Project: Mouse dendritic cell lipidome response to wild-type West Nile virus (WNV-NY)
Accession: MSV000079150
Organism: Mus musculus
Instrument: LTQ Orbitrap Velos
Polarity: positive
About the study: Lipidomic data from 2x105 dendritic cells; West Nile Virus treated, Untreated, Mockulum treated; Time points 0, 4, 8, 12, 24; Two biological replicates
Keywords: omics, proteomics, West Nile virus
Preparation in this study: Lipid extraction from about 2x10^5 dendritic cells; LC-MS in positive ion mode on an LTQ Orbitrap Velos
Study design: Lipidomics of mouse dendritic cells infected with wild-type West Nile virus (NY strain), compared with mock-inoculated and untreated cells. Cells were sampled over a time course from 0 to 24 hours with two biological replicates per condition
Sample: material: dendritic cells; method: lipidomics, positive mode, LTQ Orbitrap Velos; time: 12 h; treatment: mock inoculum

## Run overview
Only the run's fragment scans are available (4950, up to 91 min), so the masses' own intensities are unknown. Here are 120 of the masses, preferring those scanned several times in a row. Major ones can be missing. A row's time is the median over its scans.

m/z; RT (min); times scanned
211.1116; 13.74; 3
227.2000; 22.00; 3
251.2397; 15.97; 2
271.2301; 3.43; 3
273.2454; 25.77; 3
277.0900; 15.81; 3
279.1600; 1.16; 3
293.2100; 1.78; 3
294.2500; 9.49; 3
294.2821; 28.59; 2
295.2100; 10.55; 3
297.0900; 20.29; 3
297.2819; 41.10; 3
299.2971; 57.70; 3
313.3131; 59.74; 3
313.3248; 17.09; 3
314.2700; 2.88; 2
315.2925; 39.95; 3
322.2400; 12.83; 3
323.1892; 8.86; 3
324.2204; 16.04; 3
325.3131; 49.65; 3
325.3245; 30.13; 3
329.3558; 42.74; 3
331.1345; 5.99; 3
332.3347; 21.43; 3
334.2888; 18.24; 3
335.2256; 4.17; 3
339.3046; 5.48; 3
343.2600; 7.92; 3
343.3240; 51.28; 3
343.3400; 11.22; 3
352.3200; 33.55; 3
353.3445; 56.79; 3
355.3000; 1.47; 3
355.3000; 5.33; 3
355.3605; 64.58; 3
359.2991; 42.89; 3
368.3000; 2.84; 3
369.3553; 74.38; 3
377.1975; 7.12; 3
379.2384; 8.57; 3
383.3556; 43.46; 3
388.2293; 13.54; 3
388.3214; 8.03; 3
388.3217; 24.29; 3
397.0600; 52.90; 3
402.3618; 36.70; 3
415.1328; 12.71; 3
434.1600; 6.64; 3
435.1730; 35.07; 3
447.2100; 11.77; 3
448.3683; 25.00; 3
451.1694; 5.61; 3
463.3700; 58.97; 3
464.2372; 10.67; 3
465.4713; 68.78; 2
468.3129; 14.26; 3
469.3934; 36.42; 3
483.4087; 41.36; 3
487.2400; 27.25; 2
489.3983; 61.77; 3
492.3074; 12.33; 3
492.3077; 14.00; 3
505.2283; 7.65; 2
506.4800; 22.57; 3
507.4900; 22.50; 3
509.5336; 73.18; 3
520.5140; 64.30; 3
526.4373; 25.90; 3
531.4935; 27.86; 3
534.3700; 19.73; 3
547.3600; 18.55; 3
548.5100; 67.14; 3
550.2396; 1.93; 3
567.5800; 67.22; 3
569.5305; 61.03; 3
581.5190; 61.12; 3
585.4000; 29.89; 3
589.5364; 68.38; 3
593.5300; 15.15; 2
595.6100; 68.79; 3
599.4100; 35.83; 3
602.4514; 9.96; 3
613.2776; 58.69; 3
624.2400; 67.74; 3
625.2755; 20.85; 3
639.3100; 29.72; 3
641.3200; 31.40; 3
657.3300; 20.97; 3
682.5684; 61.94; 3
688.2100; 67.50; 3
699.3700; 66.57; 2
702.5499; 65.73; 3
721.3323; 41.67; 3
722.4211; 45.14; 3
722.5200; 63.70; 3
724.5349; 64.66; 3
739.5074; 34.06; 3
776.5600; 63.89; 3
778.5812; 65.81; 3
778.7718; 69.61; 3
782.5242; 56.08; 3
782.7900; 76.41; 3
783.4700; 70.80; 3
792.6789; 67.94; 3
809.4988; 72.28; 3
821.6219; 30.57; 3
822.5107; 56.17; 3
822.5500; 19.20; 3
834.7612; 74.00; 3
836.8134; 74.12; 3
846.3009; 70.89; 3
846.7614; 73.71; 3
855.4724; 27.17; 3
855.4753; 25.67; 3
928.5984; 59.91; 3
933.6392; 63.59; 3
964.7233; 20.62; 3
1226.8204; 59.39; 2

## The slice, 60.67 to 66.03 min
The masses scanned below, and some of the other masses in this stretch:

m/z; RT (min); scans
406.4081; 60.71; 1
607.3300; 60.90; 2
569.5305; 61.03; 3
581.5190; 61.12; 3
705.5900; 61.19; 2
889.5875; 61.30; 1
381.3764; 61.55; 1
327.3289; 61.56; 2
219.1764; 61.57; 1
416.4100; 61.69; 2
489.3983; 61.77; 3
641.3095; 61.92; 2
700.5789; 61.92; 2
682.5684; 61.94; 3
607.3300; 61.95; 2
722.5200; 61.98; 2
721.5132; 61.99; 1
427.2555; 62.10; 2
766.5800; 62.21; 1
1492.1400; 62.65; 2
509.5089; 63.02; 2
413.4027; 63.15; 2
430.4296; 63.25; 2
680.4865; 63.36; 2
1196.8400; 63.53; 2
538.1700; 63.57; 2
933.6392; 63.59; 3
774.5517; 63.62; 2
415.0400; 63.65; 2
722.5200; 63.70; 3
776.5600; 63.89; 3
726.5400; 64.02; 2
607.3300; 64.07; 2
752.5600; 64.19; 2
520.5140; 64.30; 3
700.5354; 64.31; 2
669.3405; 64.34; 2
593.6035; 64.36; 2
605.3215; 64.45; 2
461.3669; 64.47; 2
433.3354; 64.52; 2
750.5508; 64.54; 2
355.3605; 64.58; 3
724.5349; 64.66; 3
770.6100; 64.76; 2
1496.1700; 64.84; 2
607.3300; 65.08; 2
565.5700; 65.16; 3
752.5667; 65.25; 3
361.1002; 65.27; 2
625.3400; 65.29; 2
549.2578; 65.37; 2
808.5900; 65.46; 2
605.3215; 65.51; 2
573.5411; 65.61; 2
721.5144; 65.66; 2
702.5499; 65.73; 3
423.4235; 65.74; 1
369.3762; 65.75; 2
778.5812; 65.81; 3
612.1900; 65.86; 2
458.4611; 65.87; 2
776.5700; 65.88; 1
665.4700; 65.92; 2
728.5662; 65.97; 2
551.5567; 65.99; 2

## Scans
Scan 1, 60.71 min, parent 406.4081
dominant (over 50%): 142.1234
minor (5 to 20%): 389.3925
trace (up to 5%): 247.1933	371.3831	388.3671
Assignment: Formula candidates: C27H52NO+, score 0.42.

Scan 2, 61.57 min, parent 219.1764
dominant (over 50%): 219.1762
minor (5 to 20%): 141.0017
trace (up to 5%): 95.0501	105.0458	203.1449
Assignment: Best ion formula, uncertain: C15H23O+.

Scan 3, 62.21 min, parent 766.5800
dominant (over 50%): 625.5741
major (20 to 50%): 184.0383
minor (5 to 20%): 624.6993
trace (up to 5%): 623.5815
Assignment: Best ion formula, uncertain: C44H81NO7P+. (p = 0.54).
Peak formulas, by exact mass: 184.0383 = C4H11NO5P+ | 623.5815 = C43H75O2+ | 625.5741 = C39H78O3P+

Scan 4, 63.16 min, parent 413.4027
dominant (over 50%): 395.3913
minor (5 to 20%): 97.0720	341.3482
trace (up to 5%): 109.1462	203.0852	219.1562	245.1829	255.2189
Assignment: Ion formula C26H53O3+; adduct and structure open. (p = 0.95).
Peak formulas, by exact mass: 395.3913 = C26H51O2+

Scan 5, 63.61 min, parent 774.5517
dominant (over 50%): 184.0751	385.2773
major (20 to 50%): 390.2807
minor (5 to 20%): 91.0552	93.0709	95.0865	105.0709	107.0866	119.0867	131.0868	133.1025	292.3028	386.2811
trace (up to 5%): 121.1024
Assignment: Ion formula C45H77NO7P+; adduct and structure open. (p = 0.99).
Peak formulas, by exact mass: 91.0552 = C7H7+ | 93.0709 = C7H9+ | 95.0865 = C7H11+ | 105.0709 = C8H9+ | 107.0866 = C8H11+ | 119.0867 = C9H11+ | 121.1024 = C9H13+ | 131.0868 = C10H11+ | 133.1025 = C10H13+ | 184.0751 = C5H15NO4P+ | 292.3028 = C20H38N+ | 385.2773 = C25H37O3+ | 390.2807 = C20H41NO4P+

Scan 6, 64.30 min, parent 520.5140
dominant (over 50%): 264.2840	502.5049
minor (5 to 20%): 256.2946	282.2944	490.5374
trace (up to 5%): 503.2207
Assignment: Best ion formula, uncertain: C34H66NO2+. (p = 0.74).
Peak formulas, by exact mass: 502.5049 = C34H64NO+

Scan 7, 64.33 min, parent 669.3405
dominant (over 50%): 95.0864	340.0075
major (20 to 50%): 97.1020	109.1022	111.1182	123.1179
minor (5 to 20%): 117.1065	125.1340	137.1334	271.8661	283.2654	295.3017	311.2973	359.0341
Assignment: Low-mass fragments fit 137.1334 C10H17+, 125.1340 C9H17+, 123.1179 C9H15+, 111.1182 C8H15+, 109.1022 C8H13+, 97.1020 C7H13+, 95.0864 C7H11+.

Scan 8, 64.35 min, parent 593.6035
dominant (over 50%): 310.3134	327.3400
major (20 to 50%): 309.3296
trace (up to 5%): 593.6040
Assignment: Likely CCCCCCCCCCCCCCCCCC(=O)NCCNC(=O)CCCCCCCCCCCCCCCCC or a close isomer (C38H76N2O2, [M+H]+). (p = 0.75). Likely class: Fatty Acyls.
Peak formulas, by exact mass: 309.3296 = C20H41N2+ | 310.3134 = C20H40NO+ | 327.3400 = C20H43N2O+ | 593.6040 = precursor

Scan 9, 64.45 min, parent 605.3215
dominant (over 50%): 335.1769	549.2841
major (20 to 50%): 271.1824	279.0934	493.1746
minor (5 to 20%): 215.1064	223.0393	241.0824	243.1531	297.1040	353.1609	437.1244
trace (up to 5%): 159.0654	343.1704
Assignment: Likely Bis (2,4-di-tert-butylphenyl) pentaerythritol diphosphite, CC(C)(C)c1ccc(OP2OCC3(CO2)COP(Oc2ccc(C(C)(C)C)cc2C(C)(C)C)OC3)c(C(C)(C)C)c1 (C33H50O6P2, [M+H]+). (p = 0.73). Likely class: Benzene and substituted derivatives. This scan alone may not settle the call.
Chance of each structure for C33H50O6P2 [M+H]+: Bis (2,4-di-tert-butylphenyl) pentaerythritol diphosphite, CC(C)(C)c1ccc(OP2OCC3(CO2)COP(Oc2ccc(C(C)(C)C)cc2C(C)(C)C)OC3)c(C(C)(C)C)c1 0.73 | none of these 0.27
Peak formulas, by exact mass: 279.0934 = C11H21O4P2+ | 297.1040 = C11H23O5P2+ | 335.1769 = C12H33O6P2+

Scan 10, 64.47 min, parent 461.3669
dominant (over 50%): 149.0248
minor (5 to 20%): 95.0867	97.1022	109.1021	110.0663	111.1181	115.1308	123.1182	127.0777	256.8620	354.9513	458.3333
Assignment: Ion C29H49O4+, likely [M+H]+ of C29H48O4; structure open. (p = 0.88).
Chance of each structure for C29H48O4 [M+H]+: 1-O-decyl 2-O-undecyl benzene-1,2-dicarboxylate, CCCCCCCCCCCOC(=O)c1ccccc1C(=O)OCCCCCCCCCC 0.19 | 2-henicosoxycarbonylbenzoic acid, CCCCCCCCCCCCCCCCCCCCCOC(=O)c1ccccc1C(=O)O 0.07 | 1-O-decyl 2-O-(9-methyldecyl) benzene-1,2-dicarboxylate, CCCCCCCCCCOC(=O)c1ccccc1C(=O)OCCCCCCCCC(C)C 0.03 | none of these 0.71
Peak formulas, by exact mass: 95.0867 = C7H11+ | 97.1022 = C7H13+ | 109.1021 = C8H13+ | 111.1181 = C8H15+ | 123.1182 = C9H15+ | 149.0248 = C8H5O3+

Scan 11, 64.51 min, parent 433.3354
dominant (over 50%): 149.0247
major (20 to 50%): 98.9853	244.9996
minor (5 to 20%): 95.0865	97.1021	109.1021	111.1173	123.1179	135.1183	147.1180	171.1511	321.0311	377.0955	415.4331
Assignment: Low-mass fragments fit 171.1511 C9H19N2O+, 147.1180 C11H15+, 135.1183 C10H15+, 123.1179 C9H15+, 111.1173 C8H15+, 109.1021 C8H13+, 97.1021 C7H13+, 95.0865 C7H11+.

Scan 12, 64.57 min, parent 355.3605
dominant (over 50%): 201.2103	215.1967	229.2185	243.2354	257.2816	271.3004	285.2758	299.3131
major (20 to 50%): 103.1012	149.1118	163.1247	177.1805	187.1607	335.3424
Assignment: Ion formula C23H47O2+; adduct and structure open. This scan alone may not settle the call. Some main peaks are unassigned, so the spectrum may be mixed.

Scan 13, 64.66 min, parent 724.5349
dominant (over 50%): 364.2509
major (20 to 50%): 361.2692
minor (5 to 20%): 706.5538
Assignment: Ion formula C41H75NO7P+; adduct and structure open. (p = 0.98). Likely class: Glycerophospholipids. This scan alone may not settle the call.
Peak formulas, by exact mass: 364.2509 = C21H34NO4+

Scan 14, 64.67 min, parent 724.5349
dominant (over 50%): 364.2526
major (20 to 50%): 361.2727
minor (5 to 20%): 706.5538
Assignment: Best ion formula, uncertain: C41H75NO7P+. (p = 0.85). Likely class: Glycerophospholipids.
Peak formulas, by exact mass: 364.2526 = C21H34NO4+

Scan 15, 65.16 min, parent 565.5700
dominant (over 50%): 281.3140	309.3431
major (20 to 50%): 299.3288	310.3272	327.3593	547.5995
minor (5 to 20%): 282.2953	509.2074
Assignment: Ion formula C36H73N2O2+; adduct and structure open. This scan alone may not settle the call.

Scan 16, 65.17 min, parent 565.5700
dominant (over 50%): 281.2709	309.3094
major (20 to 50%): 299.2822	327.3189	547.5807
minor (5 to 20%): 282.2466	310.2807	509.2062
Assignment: Ion formula C36H73N2O2+; adduct and structure open. This scan alone may not settle the call. Some main peaks are unassigned, so the spectrum may be mixed.

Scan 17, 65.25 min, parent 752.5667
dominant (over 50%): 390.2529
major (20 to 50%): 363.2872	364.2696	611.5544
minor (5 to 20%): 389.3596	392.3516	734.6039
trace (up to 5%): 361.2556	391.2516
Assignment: Best ion formula, uncertain: C43H79NO7P+.

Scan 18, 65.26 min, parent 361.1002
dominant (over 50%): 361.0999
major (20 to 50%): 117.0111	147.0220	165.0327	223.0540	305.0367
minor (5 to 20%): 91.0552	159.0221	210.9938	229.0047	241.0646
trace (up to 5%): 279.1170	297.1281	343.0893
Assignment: Probably not a sample metabolite as such: calcium adduct ion, CaC17H21O6+. (p = 0.58)

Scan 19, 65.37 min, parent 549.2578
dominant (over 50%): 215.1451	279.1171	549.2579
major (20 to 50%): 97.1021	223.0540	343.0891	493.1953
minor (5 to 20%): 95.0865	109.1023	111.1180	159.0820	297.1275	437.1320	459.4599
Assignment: Ion C29H43O6P2+, likely [M+H]+ of C29H42O6P2; structure open. (p = 0.81).
Chance of each structure for C29H42O6P2 [M+H]+: CC(C)(C)c1ccc(OP2OCC3(CO2)COP(Oc2ccc(C(C)(C)C)cc2C(C)(C)C)OC3)cc1 0.29 | CC(C)(C)c1ccc(OP2OCC3(COP(Oc4ccccc4C(C)(C)C)OC3)CO2)c(C(C)(C)C)c1 0.15 | none of these 0.56
Peak formulas, by exact mass: 95.0865 = C7H11+ | 97.1021 = C7H13+ | 109.1023 = C8H13+ | 111.1180 = C8H15+ | 159.0820 = C11H11O+ | 215.1451 = C15H19O+ | 223.0540 = C11H12O3P+ | 279.1171 = C15H20O3P+ | 343.0891 = C15H21O5P2+ | 437.1320 = C21H27O6P2+ | 493.1953 = C25H35O6P2+ | 549.2579 = precursor

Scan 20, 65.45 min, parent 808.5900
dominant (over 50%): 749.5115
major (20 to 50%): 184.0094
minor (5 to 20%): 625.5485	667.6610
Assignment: Best ion formula, uncertain: C44H84NNaO8P+.

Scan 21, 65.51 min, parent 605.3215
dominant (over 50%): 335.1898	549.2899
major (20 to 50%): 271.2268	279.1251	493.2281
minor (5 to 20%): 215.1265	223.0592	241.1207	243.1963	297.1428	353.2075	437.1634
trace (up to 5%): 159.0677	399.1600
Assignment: Ion formula C33H51O6P2+; adduct and structure open. This scan alone may not settle the call.

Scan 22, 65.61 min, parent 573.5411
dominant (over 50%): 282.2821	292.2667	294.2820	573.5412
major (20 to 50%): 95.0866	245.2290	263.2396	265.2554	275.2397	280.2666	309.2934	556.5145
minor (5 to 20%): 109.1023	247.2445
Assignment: Ion formula C37H69N2O2+; adduct and structure open. (p = 0.93). Likely class: Fatty Acyls.
Peak formulas, by exact mass: 95.0866 = C7H11+ | 109.1023 = C8H13+ | 245.2290 = C18H29+ | 247.2445 = C18H31+ | 263.2396 = C18H31O+ | 265.2554 = C18H33O+ | 275.2397 = C19H31O+ | 280.2666 = C18H34NO+ | 282.2821 = C18H36NO+ | 292.2667 = C19H34NO+ | 294.2820 = C19H36NO+ | 309.2934 = C19H37N2O+ | 556.5145 = C37H66NO2+ | 573.5412 = precursor

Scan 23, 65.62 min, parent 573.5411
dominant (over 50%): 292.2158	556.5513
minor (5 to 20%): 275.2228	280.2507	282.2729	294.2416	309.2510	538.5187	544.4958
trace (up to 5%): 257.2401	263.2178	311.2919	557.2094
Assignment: Ion formula C37H69N2O2+; adduct and structure open. This scan alone may not settle the call.

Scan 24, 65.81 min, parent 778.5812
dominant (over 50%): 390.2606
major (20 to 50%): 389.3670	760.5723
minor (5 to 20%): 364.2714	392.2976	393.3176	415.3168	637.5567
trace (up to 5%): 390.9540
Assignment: Ion C45H81NO7P+, likely [M+H]+ of C45H80NO7P; structure open. (p = 0.88). Likely class: Glycerophospholipids. This scan alone may not settle the call.
Peak formulas, by exact mass: 389.3670 = C23H49O4+ | 760.5723 = C45H79NO6P+

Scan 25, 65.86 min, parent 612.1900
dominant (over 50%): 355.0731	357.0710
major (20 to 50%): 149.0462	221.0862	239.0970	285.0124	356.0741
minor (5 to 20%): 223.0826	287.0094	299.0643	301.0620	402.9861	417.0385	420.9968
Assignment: Reads as siloxane background ion. This scan alone may not settle the call. (p = 0.93)

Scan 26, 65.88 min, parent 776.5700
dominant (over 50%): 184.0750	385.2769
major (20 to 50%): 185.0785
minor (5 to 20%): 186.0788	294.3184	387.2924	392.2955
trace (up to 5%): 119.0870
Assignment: Ion formula C45H79NO7P+; adduct and structure open. (p = 0.99). Likely class: Glycerophospholipids.
Peak formulas, by exact mass: 184.0750 = C5H15NO4P+ | 294.3184 = C20H40N+ | 385.2769 = C25H37O3+ | 387.2924 = C25H39O3+ | 392.2955 = C20H43NO4P+

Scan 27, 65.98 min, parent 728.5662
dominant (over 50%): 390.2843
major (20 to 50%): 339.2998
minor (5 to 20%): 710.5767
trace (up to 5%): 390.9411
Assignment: Ion C41H79NO7P+, likely [M+H]+ of C41H78NO7P; structure open. (p = 0.90). Likely class: Glycerophospholipids.
Peak formulas, by exact mass: 390.2843 = C27H36NO+

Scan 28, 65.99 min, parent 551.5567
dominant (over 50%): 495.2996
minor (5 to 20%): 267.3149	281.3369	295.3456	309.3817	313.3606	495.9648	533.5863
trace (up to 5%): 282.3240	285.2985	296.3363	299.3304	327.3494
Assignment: Ion formula C35H71N2O2+; adduct and structure open. This scan alone may not settle the call. Some main peaks are unassigned, so the spectrum may be mixed.

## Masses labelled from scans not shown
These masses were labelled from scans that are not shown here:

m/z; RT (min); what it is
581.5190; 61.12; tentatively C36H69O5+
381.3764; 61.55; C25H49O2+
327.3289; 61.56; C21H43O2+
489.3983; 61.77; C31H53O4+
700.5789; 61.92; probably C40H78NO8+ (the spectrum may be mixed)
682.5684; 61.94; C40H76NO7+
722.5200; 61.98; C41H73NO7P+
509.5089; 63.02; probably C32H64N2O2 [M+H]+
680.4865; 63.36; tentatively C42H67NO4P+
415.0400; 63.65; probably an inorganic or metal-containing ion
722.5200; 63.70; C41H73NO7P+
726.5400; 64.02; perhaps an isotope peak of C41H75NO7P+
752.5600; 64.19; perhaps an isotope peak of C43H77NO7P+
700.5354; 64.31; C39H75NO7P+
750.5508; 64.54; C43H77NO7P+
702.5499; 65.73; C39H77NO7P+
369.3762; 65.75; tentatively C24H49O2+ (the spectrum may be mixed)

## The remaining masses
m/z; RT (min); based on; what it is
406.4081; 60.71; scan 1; no label
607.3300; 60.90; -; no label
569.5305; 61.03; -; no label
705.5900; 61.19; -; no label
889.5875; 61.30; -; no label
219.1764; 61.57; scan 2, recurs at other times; tentatively C15H23O+ (perhaps background, or a peak's tail)
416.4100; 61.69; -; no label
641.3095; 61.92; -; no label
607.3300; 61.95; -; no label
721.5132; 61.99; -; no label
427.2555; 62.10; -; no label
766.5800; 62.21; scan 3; tentatively C44H81NO7P+
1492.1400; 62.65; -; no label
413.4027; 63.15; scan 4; C26H53O3+
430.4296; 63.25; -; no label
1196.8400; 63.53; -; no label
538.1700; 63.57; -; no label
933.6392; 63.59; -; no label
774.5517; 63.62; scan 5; C45H77NO7P+
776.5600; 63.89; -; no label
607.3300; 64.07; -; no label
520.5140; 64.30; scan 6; tentatively C34H66NO2+
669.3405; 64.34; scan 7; no label
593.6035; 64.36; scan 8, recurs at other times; likely CCCCCCCCCCCCCCCCCC(=O)NCCNC(=O)CCCCCCCCCCCCCCCCC or an isomer, C38H76N2O2 [M+H]+, usually a lab contaminant (perhaps background, or a peak's tail)
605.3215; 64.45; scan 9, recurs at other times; likely Bis (2,4-di-tert-butylphenyl) pentaerythritol diphosphite, C33H50O6P2 [M+H]+, usually a lab contaminant (perhaps background, or a peak's tail)
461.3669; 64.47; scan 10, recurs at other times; probably C29H48O4 [M+H]+ (perhaps background, or a peak's tail)
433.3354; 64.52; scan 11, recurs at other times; no label (perhaps background, or a peak's tail)
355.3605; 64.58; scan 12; probably C23H47O2+ (the spectrum may be mixed)
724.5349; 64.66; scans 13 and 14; probably C41H75NO7P+
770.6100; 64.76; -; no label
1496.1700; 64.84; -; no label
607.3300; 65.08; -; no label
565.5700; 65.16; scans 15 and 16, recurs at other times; probably C36H73N2O2+ (perhaps background, or a peak's tail)
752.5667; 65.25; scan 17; tentatively C43H79NO7P+
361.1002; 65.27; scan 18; probably a calcium adduct ion
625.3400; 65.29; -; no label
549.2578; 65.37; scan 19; probably C29H42O6P2 [M+H]+
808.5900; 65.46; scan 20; tentatively C44H84NNaO8P+
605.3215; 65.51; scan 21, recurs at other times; probably C33H51O6P2+ (perhaps background, or a peak's tail)
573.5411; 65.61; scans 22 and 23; C37H69N2O2+
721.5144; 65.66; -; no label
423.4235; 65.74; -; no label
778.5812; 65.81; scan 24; probably C45H80NO7P [M+H]+
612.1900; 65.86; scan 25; probably a siloxane background ion
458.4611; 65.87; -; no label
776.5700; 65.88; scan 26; C45H79NO7P+
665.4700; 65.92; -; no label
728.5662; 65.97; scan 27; probably C41H78NO7P [M+H]+
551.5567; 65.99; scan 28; probably C35H71N2O2+ (the spectrum may be mixed)